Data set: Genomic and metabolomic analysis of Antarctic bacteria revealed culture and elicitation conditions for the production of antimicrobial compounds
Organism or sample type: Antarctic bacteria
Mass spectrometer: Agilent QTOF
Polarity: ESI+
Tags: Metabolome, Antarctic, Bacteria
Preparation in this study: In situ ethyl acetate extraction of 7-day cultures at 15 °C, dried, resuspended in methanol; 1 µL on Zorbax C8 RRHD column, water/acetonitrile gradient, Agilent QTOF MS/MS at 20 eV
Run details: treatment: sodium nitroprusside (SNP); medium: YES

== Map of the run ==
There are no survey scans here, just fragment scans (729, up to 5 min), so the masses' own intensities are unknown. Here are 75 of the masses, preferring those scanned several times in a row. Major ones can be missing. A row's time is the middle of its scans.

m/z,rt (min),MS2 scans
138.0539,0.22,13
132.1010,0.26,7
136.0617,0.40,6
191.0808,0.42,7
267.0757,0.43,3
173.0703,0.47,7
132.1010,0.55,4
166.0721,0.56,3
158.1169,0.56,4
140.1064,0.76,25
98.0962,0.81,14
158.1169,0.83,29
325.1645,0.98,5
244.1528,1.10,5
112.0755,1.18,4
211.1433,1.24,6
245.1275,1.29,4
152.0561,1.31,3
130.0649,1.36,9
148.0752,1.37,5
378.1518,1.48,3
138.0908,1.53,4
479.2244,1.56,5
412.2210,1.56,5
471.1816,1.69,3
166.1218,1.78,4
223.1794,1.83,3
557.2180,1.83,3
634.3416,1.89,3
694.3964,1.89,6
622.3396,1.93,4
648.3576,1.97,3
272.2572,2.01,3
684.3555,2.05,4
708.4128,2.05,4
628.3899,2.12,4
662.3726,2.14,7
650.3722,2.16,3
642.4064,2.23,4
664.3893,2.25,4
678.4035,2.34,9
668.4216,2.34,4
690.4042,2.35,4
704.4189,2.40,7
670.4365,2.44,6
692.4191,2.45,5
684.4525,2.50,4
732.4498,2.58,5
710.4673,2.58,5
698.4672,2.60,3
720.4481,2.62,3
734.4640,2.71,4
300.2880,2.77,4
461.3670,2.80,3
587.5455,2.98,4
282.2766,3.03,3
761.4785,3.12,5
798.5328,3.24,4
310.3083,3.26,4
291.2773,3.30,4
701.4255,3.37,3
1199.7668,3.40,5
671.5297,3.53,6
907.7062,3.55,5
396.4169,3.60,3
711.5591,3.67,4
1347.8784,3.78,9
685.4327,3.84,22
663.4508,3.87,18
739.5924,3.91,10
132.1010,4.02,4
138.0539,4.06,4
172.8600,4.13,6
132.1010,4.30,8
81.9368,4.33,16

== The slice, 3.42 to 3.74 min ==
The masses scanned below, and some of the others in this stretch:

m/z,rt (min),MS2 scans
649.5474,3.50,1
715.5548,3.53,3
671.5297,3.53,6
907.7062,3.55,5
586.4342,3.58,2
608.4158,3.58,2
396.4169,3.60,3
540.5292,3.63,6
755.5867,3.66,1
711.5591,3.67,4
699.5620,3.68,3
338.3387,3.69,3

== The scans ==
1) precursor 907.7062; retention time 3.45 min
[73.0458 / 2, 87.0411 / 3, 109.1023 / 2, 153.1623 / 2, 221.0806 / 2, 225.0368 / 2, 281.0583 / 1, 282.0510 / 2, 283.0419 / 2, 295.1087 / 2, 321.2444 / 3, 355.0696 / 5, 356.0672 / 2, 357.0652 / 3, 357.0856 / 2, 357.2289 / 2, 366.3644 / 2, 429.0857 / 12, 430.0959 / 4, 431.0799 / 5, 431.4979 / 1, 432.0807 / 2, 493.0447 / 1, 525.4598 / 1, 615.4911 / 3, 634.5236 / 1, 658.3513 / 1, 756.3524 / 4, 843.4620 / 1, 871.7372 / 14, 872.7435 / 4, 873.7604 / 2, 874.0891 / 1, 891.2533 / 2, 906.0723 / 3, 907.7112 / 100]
Fragments with one fitting formula: 153.1623 C11H21+, 109.1023 C8H13+.

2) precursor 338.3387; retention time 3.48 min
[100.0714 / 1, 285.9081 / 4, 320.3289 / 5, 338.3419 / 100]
Tentative composition C22H44NO+.
Annotated peaks:
338.3419: precursor
320.3289: C22H42N+ (loss of H2O)

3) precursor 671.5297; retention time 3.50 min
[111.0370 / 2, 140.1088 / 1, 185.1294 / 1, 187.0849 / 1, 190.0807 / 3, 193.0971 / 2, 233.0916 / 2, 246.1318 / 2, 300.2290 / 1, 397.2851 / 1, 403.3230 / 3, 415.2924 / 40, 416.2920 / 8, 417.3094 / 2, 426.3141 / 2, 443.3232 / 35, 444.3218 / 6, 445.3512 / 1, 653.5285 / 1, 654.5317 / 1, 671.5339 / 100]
Tentative composition C39H72N2NaO5+.
Annotated peaks:
671.5339: precursor
443.3232: C25H44N2NaO3+
426.3141: C22H45NNaO5+
415.2924: C23H40N2NaO3+
403.3230: C26H43O3+

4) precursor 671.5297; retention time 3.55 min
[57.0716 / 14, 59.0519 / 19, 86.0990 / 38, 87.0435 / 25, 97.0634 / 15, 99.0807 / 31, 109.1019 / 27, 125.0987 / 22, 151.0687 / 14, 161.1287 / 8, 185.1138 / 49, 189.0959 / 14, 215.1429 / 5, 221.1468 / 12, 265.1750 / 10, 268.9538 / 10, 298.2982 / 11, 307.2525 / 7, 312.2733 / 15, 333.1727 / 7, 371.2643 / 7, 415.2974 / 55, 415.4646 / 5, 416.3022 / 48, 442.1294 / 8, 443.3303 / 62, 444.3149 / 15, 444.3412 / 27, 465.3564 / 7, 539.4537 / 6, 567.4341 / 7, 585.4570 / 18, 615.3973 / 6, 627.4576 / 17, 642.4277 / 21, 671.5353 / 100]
Fragments with one fitting formula: 109.1019 C8H13+, 87.0435 C4H7O2+.

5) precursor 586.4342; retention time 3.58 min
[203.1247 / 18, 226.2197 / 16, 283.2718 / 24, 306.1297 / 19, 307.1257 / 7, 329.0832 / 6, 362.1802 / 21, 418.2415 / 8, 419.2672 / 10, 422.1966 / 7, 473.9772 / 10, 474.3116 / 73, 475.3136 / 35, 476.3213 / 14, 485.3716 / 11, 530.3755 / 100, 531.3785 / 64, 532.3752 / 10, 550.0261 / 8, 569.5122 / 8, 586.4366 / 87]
C36H61NO3P+; most likely C36H60NO3P as [M+H]+. No structure assigned. Likely class: Benzene and substituted derivatives. A better scan would help confirm this.
Annotated peaks:
586.4366: precursor
530.3755: C32H53NO3P+ (loss of C4H8)
474.3116: C28H45NO3P+
419.2672: C25H40O3P+
Ranked candidates for C36H60NO3P [M+H]+:
CCCCN(CCCC)P(=O)(Oc1ccc(C(C)(C)C)cc1C(C)(C)C)Oc1ccc(C(C)(C)C)cc1C(C)(C)C (in silico) (0.09)
CC(C)(C)c1cc(C(C)(C)C)c(OP(N)(=O)Oc2c(C(C)(C)C)cc(C(C)(C)C)cc2C(C)(C)C)c(C(C)(C)C)c1 (in silico) (0.03)
not listed (0.88)

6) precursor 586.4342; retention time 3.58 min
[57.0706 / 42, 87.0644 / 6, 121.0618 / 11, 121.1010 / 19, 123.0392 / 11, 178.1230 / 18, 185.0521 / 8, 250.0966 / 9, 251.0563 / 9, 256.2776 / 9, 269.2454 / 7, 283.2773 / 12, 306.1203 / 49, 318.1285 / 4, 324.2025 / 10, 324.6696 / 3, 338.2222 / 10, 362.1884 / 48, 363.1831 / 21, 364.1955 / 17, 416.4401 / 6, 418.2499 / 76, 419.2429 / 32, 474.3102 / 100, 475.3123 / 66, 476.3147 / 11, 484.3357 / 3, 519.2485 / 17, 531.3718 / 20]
Tentative composition C36H61NO3P+. A better scan would help confirm this.

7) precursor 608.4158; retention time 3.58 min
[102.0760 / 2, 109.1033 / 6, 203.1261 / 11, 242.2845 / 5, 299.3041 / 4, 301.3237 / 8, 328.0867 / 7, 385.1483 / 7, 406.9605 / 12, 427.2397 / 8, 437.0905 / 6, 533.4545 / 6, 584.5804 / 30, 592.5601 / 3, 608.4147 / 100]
Comes out with scan 5, and the two masses fit one molecule, C36H60NO3P, as [M+H]+ there and [M+Na]+ here. So this ion is probably C36H60NNaO3P+.

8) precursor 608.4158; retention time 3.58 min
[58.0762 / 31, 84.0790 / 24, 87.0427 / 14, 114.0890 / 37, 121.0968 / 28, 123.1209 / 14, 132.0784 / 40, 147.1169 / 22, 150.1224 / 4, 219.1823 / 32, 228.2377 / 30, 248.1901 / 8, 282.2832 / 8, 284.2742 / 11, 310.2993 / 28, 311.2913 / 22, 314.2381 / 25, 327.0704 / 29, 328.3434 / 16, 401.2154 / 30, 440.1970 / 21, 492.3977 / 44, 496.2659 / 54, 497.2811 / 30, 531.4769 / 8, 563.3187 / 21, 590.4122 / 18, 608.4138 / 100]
Elutes with scan 5, and the two masses fit one molecule, C36H60NO3P, as [M+H]+ there and [M+Na]+ here. That would make the ion C36H60NNaO3P+.

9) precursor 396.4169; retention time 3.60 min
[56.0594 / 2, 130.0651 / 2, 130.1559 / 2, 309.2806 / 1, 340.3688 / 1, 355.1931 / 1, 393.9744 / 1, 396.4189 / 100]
The ion is C26H54NO+. A better scan would help confirm this.

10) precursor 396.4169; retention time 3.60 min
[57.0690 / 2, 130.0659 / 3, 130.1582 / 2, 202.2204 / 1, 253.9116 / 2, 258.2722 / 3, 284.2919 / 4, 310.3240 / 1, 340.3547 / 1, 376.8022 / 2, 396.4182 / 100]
C26H54NO+; most likely C26H53NO as [M+H]+. No structure assigned. A better scan would help confirm this.
Annotated peaks:
396.4182: precursor
340.3547: C22H46NO+ (loss of C4H8)
284.2919: C18H38NO+
130.1582: C8H20N+
57.0690: C4H9+
Ranked candidates for C26H53NO [M+H]+:
N,N-dibutyloctadecanamide, CCCCCCCCCCCCCCCCCC(=O)N(CCCC)CCCC (0.28)
N,N-bis(2-methylpropyl)octadecanamide, CCCCCCCCCCCCCCCCCC(=O)N(CC(C)C)CC(C)C (0.06)
not listed (0.66)

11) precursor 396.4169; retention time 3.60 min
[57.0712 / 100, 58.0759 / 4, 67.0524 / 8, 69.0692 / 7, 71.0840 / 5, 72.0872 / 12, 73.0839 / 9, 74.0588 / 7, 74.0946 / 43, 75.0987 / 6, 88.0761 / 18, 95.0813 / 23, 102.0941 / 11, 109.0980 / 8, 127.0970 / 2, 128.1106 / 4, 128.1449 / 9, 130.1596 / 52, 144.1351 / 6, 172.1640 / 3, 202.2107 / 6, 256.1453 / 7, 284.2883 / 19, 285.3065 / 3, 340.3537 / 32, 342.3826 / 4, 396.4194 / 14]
C26H54NO+; most likely C26H53NO as [M+H]+. No structure assigned. A better scan would help confirm this.
Annotated peaks:
396.4194: precursor
340.3537: C22H46NO+ (loss of C4H8)
130.1596: C8H20N+
88.0761: C4H10NO+
74.0946: C4H12N+
74.0588: C3H8NO+
71.0840: C5H11+
69.0692: C5H9+
67.0524: C5H7+
57.0712: C4H9+
Ranked candidates for C26H53NO [M+H]+:
N,N-dibutyloctadecanamide, CCCCCCCCCCCCCCCCCC(=O)N(CCCC)CCCC (0.28)
N,N-bis(2-methylpropyl)octadecanamide, CCCCCCCCCCCCCCCCCC(=O)N(CC(C)C)CC(C)C (0.06)
not listed (0.66)

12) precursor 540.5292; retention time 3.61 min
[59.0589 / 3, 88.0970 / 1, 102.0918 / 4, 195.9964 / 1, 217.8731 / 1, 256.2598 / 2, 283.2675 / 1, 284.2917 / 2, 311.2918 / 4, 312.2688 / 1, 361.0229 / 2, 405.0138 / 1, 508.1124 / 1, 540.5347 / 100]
The ion is C34H70NO3+. A better scan would help confirm this.

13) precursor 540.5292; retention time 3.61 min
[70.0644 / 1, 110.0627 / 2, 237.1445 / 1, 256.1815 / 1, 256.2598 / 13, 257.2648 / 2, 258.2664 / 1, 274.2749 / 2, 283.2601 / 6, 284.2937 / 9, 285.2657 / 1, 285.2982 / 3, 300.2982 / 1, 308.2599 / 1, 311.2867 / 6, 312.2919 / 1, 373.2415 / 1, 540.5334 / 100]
The ion is C34H70NO3+. A better scan would help confirm this.

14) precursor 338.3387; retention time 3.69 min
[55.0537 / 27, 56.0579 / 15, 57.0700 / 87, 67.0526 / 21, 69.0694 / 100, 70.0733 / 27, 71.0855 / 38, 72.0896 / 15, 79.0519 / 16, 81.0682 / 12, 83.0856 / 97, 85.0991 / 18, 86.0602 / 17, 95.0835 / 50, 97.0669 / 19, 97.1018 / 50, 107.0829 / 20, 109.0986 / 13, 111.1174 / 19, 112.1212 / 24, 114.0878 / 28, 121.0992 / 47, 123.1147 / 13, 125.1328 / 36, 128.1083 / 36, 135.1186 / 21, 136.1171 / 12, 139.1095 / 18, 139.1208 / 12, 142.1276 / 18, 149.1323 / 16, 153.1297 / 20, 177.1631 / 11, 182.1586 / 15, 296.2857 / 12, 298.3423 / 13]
A weak lead: FA 22:1 amide, C22H43NO, [M+H]+.
Annotated peaks:
177.1631: C13H21+
149.1323: C11H17+
125.1328: C9H17+
121.0992: C9H13+
111.1174: C8H15+
97.1018: C7H13+
86.0602: C4H8NO+
83.0856: C6H11+
81.0682: C6H9+
71.0855: C5H11+
69.0694: C5H9+
67.0526: C5H7+
57.0700: C4H9+
55.0537: C4H7+

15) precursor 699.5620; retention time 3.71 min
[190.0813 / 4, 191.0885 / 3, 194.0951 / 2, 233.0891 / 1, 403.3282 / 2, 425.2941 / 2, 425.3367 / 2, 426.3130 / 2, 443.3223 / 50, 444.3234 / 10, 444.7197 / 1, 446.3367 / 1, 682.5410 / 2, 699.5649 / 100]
Tentative composition C43H75N2O5+.
Annotated peaks:
699.5649: precursor
682.5410: C43H72NO5+ (loss of NH3)
443.3223: C27H43N2O3+

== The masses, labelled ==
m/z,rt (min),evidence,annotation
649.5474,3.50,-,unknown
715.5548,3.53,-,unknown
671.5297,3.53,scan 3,tentatively C39H72N2NaO5+
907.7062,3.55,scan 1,unknown
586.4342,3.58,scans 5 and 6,probably C36H60NO3P [M+H]+
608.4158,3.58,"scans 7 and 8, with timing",probably [M+Na]+ of the molecule that gives 586.4342 (C36H60NO3P)
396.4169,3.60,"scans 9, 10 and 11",probably C26H53NO [M+H]+
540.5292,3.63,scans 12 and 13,probably C34H70NO3+
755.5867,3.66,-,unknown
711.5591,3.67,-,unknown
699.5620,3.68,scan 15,tentatively C43H75N2O5+
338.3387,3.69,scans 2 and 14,"tentatively FA 22:1 amide, C22H43NO [M+H]+, usually a lab contaminant"

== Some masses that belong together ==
- At 3.58 min, 2 masses probably come from one molecule, C36H60NO3P: 586.4342 [M+H]+ and 608.4158 [M+Na]+.